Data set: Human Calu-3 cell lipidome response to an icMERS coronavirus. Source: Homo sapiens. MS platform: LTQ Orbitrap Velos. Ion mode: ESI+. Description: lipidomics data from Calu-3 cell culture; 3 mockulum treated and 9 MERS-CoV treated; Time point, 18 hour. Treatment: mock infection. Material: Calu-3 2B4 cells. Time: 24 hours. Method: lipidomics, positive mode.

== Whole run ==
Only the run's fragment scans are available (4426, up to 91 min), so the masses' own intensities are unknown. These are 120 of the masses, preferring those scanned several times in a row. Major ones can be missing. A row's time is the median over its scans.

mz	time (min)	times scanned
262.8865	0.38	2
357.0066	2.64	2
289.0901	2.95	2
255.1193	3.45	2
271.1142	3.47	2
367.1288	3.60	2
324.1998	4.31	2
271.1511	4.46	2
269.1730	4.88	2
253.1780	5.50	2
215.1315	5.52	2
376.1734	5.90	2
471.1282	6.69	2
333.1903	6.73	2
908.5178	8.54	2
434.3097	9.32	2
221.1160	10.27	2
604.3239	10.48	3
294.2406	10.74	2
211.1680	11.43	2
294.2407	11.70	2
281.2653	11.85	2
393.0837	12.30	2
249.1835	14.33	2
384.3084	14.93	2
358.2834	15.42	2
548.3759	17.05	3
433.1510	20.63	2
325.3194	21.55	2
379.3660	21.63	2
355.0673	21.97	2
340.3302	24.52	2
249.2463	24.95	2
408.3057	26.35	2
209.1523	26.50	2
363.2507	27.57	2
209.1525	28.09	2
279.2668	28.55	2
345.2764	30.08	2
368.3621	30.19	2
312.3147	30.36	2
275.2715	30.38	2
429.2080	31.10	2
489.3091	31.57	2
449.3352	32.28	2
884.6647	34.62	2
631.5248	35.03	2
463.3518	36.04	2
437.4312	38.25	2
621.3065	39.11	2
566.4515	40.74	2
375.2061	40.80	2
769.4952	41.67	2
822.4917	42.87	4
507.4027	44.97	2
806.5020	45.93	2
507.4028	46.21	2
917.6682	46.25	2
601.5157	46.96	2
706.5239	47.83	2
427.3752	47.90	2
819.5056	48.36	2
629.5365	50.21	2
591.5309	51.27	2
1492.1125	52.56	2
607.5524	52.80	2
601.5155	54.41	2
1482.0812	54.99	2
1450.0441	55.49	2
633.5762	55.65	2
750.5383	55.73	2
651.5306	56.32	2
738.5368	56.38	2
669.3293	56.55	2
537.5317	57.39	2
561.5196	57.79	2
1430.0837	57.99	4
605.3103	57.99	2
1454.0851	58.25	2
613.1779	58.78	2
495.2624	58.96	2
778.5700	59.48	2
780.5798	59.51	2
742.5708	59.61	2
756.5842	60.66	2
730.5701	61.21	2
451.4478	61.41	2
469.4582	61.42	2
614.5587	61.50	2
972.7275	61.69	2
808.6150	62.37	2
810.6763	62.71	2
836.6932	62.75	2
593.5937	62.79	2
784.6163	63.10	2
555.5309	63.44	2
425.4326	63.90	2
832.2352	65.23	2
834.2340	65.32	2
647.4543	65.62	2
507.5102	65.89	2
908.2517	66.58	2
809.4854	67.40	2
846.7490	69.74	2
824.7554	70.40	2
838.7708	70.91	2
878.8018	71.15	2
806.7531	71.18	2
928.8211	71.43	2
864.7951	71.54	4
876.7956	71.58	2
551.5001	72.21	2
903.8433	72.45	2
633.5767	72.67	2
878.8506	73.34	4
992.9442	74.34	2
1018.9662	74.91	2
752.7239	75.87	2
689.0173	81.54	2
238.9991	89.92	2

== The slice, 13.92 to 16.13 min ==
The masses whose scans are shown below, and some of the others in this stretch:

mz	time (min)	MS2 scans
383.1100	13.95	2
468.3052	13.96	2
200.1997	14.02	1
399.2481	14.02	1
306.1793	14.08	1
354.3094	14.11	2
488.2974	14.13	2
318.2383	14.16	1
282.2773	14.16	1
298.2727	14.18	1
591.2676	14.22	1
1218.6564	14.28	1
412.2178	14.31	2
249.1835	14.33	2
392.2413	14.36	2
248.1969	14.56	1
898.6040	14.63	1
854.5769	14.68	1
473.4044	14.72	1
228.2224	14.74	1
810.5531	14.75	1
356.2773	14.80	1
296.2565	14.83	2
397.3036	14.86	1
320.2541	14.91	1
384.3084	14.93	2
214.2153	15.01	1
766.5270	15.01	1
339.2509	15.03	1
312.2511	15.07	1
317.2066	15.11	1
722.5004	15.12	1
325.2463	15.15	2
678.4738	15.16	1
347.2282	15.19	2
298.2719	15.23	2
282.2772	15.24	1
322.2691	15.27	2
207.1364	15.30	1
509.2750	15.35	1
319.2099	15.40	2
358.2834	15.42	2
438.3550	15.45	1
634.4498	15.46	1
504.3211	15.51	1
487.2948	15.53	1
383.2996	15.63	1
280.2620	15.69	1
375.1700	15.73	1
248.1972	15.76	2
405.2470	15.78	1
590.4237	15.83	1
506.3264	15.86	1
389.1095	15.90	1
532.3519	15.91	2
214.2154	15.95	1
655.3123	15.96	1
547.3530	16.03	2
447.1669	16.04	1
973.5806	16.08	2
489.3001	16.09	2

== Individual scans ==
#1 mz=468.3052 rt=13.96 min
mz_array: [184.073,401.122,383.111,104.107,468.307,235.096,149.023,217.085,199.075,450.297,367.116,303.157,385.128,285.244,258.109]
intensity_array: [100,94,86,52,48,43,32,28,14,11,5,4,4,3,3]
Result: lysophosphatidylcholine; LPC 14:0; C22H46NO7P; [M+H]+.
Annotated peaks: 468.307 = precursor; 450.297 = C22H45NO6P+ (loss of H2O); 303.157 = C11H28O7P+; 235.096 = C13H15O4+; 217.085 = C13H13O3+; 199.075 = C13H11O2+; 184.073 = C5H15NO4P+; 149.023 = C8H5O3+; 104.107 = C5H14NO+

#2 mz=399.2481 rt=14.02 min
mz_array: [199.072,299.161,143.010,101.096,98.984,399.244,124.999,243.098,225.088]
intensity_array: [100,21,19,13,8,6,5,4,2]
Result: [M+H]+ of Tri(butoxyethyl)phosphate (C18H39O7P); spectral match. O(CCCC)CCOP(=O)(OCCOCCCC)OCCOCCCC. Compound class: Organic phosphoric acids and derivatives.
Annotated peaks: 299.161 = C12H28O6P+; 243.098 = C8H20O6P+; 225.088 = C8H18O5P+; 199.072 = C6H16O5P+; 143.010 = C2H8O5P+; 124.999 = C2H6O4P+; 101.096 = C6H13O+; 98.984 = H4O4P+

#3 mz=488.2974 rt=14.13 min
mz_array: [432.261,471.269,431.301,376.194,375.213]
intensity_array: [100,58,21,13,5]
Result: Best ion formula, uncertain: C29H44O4P+. What was isolated is the M+1 isotope of that ion.

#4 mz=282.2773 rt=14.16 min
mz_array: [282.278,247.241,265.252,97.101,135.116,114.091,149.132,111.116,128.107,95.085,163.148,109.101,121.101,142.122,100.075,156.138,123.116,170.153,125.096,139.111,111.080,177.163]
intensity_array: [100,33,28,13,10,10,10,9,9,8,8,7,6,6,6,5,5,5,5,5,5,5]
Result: [M+H]+ of FA 18:1 amide, C18H35NO; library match, given at the level the spectrum supports. Belongs to fatty acid amide.
Annotated peaks: 282.278 = precursor; 265.252 = C18H33O+ (loss of NH3); 247.241 = C18H31+ (loss of H2O + NH3); 170.153 = C10H20NO+; 156.138 = C9H18NO+; 149.132 = C11H17+; 142.122 = C8H16NO+; 139.111 = C9H15O+; 135.116 = C10H15+; 128.107 = C7H14NO+; 125.096 = C8H13O+; 123.116 = C9H15+; 121.101 = C9H13+; 114.091 = C6H12NO+; 111.116 = C8H15+; 111.080 = C7H11O+; 109.101 = C8H13+; 100.075 = C5H10NO+; 97.101 = C7H13+; 95.085 = C7H11+

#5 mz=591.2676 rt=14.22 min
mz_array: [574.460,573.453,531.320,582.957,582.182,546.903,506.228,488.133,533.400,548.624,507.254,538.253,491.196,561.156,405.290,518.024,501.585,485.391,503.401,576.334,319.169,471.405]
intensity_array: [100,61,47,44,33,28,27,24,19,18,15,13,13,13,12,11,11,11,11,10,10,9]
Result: Best ion formula, uncertain: C36H40NaO6+. Another ion of the same compound would help confirm this.

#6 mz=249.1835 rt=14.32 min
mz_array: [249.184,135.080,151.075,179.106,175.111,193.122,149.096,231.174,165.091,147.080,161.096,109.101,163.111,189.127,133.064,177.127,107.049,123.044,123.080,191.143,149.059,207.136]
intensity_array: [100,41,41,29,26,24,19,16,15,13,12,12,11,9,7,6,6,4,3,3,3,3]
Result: Likely formula C16H24O2 ([M+H]+, ion C16H25O2+). Confidence 0.97.
Annotated peaks: 249.184 = precursor; 231.174 = C16H23O+ (loss of H2O); 193.122 = C12H17O2+ (loss of C4H8); 191.143 = C13H19O+ (loss of C3H6O); 189.127 = C13H17O+ (loss of C3H8O); 179.106 = C11H15O2+ (loss of C5H10); 177.127 = C12H17O+ (loss of C4H8O); 175.111 = C12H15O+ (loss of C4H10O); 165.091 = C10H13O2+ (loss of C6H12); 163.111 = C11H15O+ (loss of C5H10O); 161.096 = C11H13O+ (loss of C5H12O); 151.075 = C9H11O2+ (loss of C7H14); 149.096 = C10H13O+; 149.059 = C9H9O2+; 147.080 = C10H11O+; 135.080 = C9H11O+; 133.064 = C9H9O+; 123.080 = C8H11O+; 123.044 = C7H7O2+; 109.101 = C8H13+; 107.049 = C7H7O+

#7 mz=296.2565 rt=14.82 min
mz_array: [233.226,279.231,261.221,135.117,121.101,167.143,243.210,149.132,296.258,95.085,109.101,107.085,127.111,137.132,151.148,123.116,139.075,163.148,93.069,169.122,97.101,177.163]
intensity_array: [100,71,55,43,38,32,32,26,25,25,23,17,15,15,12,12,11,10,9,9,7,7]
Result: The ion is C18H34NO2+. Confidence 1.00.
Annotated peaks: 296.258 = precursor; 279.231 = C18H31O2+ (loss of NH3); 261.221 = C18H29O+ (loss of H2O + NH3); 243.210 = C18H27+ (loss of 2 H2O + NH3); 233.226 = C17H29+ (loss of CH5NO2); 177.163 = C13H21+; 169.122 = C10H17O2+; 167.143 = C11H19O+; 163.148 = C12H19+; 151.148 = C11H19+; 149.132 = C11H17+; 139.075 = C8H11O2+; 137.132 = C10H17+; 135.117 = C10H15+; 127.111 = C8H15O+; 123.116 = C9H15+; 121.101 = C9H13+; 109.101 = C8H13+; 107.085 = C8H11+; 97.101 = C7H13+; 95.085 = C7H11+; 93.069 = C7H9+

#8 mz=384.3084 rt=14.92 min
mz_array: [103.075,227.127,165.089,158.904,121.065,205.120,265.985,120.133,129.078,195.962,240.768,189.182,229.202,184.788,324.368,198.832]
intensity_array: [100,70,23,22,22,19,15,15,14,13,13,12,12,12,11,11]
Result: The ion is C22H42NO4+. Confidence 0.97.
Annotated peaks: 227.127 = C12H19O4+; 121.065 = C8H9O+; 103.075 = C5H11O2+

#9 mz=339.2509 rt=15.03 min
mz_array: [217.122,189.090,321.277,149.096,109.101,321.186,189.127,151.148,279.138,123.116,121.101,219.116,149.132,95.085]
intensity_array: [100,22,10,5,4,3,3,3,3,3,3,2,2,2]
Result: Best ion formula, uncertain: C20H35O4+. Much of the strong signal is not assigned to this ion.

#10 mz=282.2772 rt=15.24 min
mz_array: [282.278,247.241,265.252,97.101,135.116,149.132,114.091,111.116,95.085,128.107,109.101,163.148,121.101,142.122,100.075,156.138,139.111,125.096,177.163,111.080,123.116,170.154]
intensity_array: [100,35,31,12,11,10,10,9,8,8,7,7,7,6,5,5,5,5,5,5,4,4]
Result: Lipid FA 18:1 amide (C18H35NO, [M+H]+), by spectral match. (fatty acid amide).
Annotated peaks: 282.278 = precursor; 265.252 = C18H33O+ (loss of NH3); 247.241 = C18H31+ (loss of H2O + NH3); 170.154 = C10H20NO+; 156.138 = C9H18NO+; 149.132 = C11H17+; 142.122 = C8H16NO+; 139.111 = C9H15O+; 135.116 = C10H15+; 128.107 = C7H14NO+; 125.096 = C8H13O+; 123.116 = C9H15+; 121.101 = C9H13+; 114.091 = C6H12NO+; 111.116 = C8H15+; 111.080 = C7H11O+; 109.101 = C8H13+; 100.075 = C5H10NO+; 97.101 = C7H13+; 95.085 = C7H11+

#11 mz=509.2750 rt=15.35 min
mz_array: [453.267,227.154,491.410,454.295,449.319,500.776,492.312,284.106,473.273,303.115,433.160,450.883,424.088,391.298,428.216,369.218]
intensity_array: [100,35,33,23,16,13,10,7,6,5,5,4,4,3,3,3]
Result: Best ion formula, uncertain: C29H43NaO4P+. Another ion of the same compound would help confirm this.

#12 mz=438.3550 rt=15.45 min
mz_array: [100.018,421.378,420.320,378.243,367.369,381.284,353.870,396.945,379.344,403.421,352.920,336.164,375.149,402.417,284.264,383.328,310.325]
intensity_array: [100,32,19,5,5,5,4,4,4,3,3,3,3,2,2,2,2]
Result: Best ion formula, uncertain: C26H48NO4+. Confidence 0.84.

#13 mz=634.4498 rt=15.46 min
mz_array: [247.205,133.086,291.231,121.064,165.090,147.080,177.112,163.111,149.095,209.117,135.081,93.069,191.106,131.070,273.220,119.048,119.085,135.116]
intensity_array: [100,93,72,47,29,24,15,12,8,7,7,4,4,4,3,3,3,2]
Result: [M+NH4]+ of C33H60O10; best candidate, uncertain: Nonoxynol-9, CCCCCCCCCc1ccc(OCCOCCOCCOCCOCCOCCOCCOCCOCCO)cc1. Confidence 0.66. Likely class: Phenol ethers.
Annotated peaks: 291.231 = C19H31O2+; 247.205 = C17H27O+; 209.117 = C12H17O3+; 177.112 = C8H17O4+; 165.090 = C10H13O2+; 163.111 = C11H15O+; 149.095 = C10H13O+; 147.080 = C10H11O+; 135.081 = C9H11O+; 133.086 = C6H13O3+; 121.064 = C8H9O+
Ranked candidates for C33H60O10 [M+NH4]+: Nonoxynol-9, CCCCCCCCCc1ccc(OCCOCCOCCOCCOCCOCCOCCOCCOCCO)cc1: 0.66; CCC(C)CC(C)(CC)c1ccc(OCCOCCOCCOCCOCCOCCOCCOCCOCCO)cc1: 0.06; CCC(C)CCC(CC)c1ccc(OCCOCCOCCOCCOCCOCCOCCOCCOCCO)cc1: 0.05; CCCCCCC(C)(C)c1ccc(OCCOCCOCCOCCOCCOCCOCCOCCOCCO)cc1: 0.04; other: 0.19

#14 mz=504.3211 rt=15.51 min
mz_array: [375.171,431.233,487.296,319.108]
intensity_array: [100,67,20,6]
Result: Best ion formula, uncertain: C29H47NO4P+. Confidence 0.59.
Annotated peaks: 487.296 = C29H44O4P+ (loss of NH3); 431.233 = C25H36O4P+ (loss of C4H11N); 375.171 = C21H28O4P+; 319.108 = C17H20O4P+
Ranked candidates for C29H43O4P [M+NH4]+: CC(C)(C)c1cc2c(c(C(C)(C)C)c1)OP(=O)(O)Oc1c(cc(C(C)(C)C)cc1C(C)(C)C)C2: 0.47; other: 0.53

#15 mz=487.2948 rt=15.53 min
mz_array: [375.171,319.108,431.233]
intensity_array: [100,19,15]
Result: [M+H]+ of C29H43O4P; best candidate, uncertain: CC(C)(C)c1cc2c(c(C(C)(C)C)c1)OP(=O)(O)Oc1c(cc(C(C)(C)C)cc1C(C)(C)C)C2. Confidence 0.54. Likely class: Organic phosphoric acids and derivatives.
Annotated peaks: 431.233 = C25H36O4P+ (loss of C4H8); 375.171 = C21H28O4P+; 319.108 = C17H20O4P+
Ranked candidates for C29H43O4P [M+H]+: CC(C)(C)c1cc2c(c(C(C)(C)C)c1)OP(=O)(O)Oc1c(cc(C(C)(C)C)cc1C(C)(C)C)C2: 0.54; CC(C)(C)c1ccc2c(C(C)(C)C)c1Cc1c(C(C)(C)C)ccc(c1C(C)(C)C)OP(=O)(O)O2: 0.04; COP1(=O)Oc2c(cc(C(C)(C)C)cc2C(C)(C)C)-c2cc(C(C)(C)C)cc(C(C)(C)C)c2O1: 0.04; CC(C)(C)c1cc2c(c(C(C)(C)C)c1)Cc1c(cc(C(C)(C)C)cc1C(C)(C)C)OP(=O)(O)O2: 0.04; other: 0.34

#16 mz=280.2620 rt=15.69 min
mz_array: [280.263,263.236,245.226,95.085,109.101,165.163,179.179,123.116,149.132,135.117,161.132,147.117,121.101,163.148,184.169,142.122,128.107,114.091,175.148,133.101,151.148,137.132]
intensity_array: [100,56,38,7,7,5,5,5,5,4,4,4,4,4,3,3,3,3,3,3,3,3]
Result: The ion is C18H34NO+. Confidence 1.00. Likely class: Fatty Acyls.
Annotated peaks: 280.263 = precursor; 263.236 = C18H31O+ (loss of NH3); 245.226 = C18H29+ (loss of H2O + NH3); 184.169 = C11H22NO+ (loss of C7H12); 179.179 = C13H23+; 165.163 = C12H21+; 163.148 = C12H19+; 151.148 = C11H19+; 149.132 = C11H17+; 147.117 = C11H15+; 142.122 = C8H16NO+; 137.132 = C10H17+; 135.117 = C10H15+; 133.101 = C10H13+; 128.107 = C7H14NO+; 123.116 = C9H15+; 121.101 = C9H13+; 114.091 = C6H12NO+; 109.101 = C8H13+; 95.085 = C7H11+

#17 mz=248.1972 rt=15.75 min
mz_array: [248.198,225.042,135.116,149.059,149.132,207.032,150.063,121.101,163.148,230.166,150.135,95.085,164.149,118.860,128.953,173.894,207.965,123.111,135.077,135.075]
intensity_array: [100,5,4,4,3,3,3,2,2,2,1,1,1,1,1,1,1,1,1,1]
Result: The ion is C14H27NNaO+. Another ion of the same compound would help confirm this.

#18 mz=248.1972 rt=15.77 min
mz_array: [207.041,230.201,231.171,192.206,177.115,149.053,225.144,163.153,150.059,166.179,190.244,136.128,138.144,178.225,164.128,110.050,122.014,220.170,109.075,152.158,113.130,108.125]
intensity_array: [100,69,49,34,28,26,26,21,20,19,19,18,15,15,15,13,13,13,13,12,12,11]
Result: Best ion formula, uncertain: C14H27NNaO+. Another ion of the same compound would help confirm this. Much of the strong signal is not assigned to this ion.

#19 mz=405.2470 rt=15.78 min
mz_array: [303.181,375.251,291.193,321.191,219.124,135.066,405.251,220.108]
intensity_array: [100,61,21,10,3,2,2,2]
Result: Candidate ion formulas, none certain: C21H33N4O4+, score 0.35. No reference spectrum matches.

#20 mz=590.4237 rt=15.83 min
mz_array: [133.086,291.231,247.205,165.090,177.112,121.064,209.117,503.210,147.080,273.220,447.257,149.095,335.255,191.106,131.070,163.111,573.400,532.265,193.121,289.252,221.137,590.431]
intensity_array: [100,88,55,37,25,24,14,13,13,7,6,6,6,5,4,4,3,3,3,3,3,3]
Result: Tentatively CCCCCCCCCc1ccc(OCCOCCOCCOCCOCCOCCOCCOCCO)cc1 or a related isomer (C31H56O9, [M+NH4]+). Confidence 0.52.
Annotated peaks: 590.431 = precursor; 447.257 = C22H39O9+; 291.231 = C19H31O2+; 273.220 = C19H29O+; 247.205 = C17H27O+; 209.117 = C12H17O3+; 191.106 = C12H15O2+; 165.090 = C10H13O2+; 163.111 = C11H15O+; 149.095 = C10H13O+; 147.080 = C10H11O+; 131.070 = C6H11O3+; 121.064 = C8H9O+
Ranked candidates for C31H56O9 [M+NH4]+: CCCCCCCCCc1ccc(OCCOCCOCCOCCOCCOCCOCCOCCO)cc1: 0.32; CCCCCCC(C)(C)c1ccc(OCCOCCOCCOCCOCCOCCOCCOCCO)cc1: 0.06; CCC(C)CCC(CC)c1ccc(OCCOCCOCCOCCOCCOCCOCCOCCO)cc1: 0.04; CCCCC(CCCC)c1ccc(OCCOCCOCCOCCOCCOCCOCCOCCO)cc1: 0.04; CCCCCC(C)(CC)c1ccc(OCCOCCOCCOCCOCCOCCOCCOCCO)cc1: 0.03; other: 0.51

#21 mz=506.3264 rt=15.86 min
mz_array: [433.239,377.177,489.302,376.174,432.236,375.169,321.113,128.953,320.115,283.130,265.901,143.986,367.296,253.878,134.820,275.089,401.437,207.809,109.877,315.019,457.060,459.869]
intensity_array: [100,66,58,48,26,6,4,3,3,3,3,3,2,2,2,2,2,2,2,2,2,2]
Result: Mass differences fit NH3 to 489.302. Candidate ion formulas, none certain: C29H48NO4S+, score 0.54. If C29H48NO4S+: assigned ions: 489.302 C29H45O4S+, 433.239 C25H37O4S+, 377.177 C21H29O4S+. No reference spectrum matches.

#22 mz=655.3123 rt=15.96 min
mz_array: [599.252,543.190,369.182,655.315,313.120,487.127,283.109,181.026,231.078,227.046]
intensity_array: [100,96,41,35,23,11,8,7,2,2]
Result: Mass differences fit C4H8 to 599.252. Candidate ion formulas, none certain: C40H44N2NaO5+, score 0.17. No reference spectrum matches.

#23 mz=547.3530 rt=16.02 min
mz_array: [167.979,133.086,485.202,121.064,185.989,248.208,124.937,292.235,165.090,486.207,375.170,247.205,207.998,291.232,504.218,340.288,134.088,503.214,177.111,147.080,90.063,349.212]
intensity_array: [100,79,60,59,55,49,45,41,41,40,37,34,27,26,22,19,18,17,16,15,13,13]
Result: By mass alone: 133.086 C6H13O3+, 121.064 C8H9O+. Possible markers: 133.086 (polyethylene glycol unit). No formula scored well. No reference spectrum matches.

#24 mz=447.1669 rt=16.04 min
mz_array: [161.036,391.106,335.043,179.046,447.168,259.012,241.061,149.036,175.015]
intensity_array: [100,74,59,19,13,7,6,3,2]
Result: Mass differences fit C4H8 to 391.106. Candidate ion formulas, none certain: C20H33O7P2+, score 0.38. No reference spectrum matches.

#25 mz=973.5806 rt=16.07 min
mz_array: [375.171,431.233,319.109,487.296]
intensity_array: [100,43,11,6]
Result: Best ion formula, uncertain: C58H87O8P2+. Confidence 0.83.
Annotated peaks: 487.296 = C29H44O4P+; 375.171 = C21H28O4P+; 319.109 = C17H20O4P+

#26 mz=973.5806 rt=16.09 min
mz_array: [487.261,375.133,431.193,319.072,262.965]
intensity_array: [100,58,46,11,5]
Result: Best ion formula, uncertain: C58H87O8P2+. This scan alone may not settle the call. Confidence 0.82.
Annotated peaks: 431.193 = C17H37O8P2+; 375.133 = C13H29O8P2+; 319.072 = C16H16O5P+

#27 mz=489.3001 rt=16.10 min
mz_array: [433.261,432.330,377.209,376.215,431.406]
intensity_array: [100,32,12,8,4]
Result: Best ion formula, uncertain: C29H44O4P+. What was isolated is the M+2 isotope of that ion.

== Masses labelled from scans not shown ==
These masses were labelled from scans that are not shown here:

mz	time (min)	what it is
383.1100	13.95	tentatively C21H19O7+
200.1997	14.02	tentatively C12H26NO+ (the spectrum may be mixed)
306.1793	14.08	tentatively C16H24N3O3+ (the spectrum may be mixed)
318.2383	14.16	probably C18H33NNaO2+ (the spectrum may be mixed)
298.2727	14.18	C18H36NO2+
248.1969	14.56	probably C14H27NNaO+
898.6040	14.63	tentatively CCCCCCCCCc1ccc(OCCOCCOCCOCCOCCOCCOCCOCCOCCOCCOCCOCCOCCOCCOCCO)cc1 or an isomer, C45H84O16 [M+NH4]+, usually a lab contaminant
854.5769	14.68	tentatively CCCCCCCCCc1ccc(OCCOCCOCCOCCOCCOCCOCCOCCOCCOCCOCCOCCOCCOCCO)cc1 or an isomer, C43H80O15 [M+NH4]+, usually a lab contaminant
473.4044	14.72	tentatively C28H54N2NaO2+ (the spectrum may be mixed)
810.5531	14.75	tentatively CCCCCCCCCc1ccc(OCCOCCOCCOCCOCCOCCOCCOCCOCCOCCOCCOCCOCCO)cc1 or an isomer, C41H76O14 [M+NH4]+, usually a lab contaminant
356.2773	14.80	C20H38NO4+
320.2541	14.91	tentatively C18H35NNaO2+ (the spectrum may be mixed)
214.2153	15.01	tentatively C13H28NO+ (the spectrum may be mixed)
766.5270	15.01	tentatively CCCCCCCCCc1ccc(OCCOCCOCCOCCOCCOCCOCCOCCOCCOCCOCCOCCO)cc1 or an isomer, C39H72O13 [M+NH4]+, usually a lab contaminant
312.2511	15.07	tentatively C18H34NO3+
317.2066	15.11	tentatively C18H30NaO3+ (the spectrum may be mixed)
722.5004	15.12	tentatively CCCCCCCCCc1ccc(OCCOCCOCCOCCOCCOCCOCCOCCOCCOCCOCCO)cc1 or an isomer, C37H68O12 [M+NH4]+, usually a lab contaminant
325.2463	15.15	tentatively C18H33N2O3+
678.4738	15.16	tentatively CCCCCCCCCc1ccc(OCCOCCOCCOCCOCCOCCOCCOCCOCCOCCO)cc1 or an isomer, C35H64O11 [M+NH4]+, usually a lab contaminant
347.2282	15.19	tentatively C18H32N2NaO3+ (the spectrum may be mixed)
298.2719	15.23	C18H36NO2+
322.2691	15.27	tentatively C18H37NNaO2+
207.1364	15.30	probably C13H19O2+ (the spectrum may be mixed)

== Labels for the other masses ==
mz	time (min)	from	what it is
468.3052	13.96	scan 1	LPC 14:0, C22H46NO7P [M+H]+
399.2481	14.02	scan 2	putatively Tri(butoxyethyl)phosphate, C18H39O7P [M+H]+, usually a lab contaminant
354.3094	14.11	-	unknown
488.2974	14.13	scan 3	perhaps an isotope peak of C29H44O4P+
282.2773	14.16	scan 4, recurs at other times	putatively FA 18:1 amide, C18H35NO [M+H]+, usually a lab contaminant (perhaps background, or a peak's tail)
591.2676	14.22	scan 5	tentatively C36H40NaO6+
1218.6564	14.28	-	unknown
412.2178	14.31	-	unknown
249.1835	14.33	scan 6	probably C16H24O2 [M+H]+
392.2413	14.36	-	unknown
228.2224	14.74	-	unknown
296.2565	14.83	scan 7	C18H34NO2+
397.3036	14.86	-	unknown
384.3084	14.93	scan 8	C22H42NO4+
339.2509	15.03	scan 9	tentatively C20H35O4+ (the spectrum may be mixed)
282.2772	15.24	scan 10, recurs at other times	putatively FA 18:1 amide, C18H35NO [M+H]+, usually a lab contaminant (perhaps background, or a peak's tail)
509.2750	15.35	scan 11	tentatively C29H43NaO4P+
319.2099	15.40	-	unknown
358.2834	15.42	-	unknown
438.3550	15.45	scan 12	tentatively C26H48NO4+
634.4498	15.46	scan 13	tentatively Nonoxynol-9, C33H60O10 [M+NH4]+, usually a lab contaminant
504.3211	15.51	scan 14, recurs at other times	tentatively C29H47NO4P+ (perhaps background, or a peak's tail)
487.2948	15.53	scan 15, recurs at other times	tentatively CC(C)(C)c1cc2c(c(C(C)(C)C)c1)OP(=O)(O)Oc1c(cc(C(C)(C)C)cc1C(C)(C)C)C2, C29H43O4P [M+H]+, usually a lab contaminant (perhaps background, or a peak's tail)
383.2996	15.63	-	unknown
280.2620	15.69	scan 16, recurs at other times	C18H34NO+ (perhaps background, or a peak's tail)
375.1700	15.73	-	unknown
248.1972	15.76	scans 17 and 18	probably C14H27NNaO+
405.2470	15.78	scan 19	unknown
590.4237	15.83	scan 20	tentatively CCCCCCCCCc1ccc(OCCOCCOCCOCCOCCOCCOCCOCCO)cc1 or an isomer, C31H56O9 [M+NH4]+, usually a lab contaminant
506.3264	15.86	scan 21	unknown
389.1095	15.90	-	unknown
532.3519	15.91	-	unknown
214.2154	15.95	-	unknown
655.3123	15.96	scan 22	unknown
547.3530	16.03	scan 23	unknown
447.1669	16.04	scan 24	unknown
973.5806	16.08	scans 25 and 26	tentatively C58H87O8P2+
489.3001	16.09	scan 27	perhaps an isotope peak of C29H44O4P+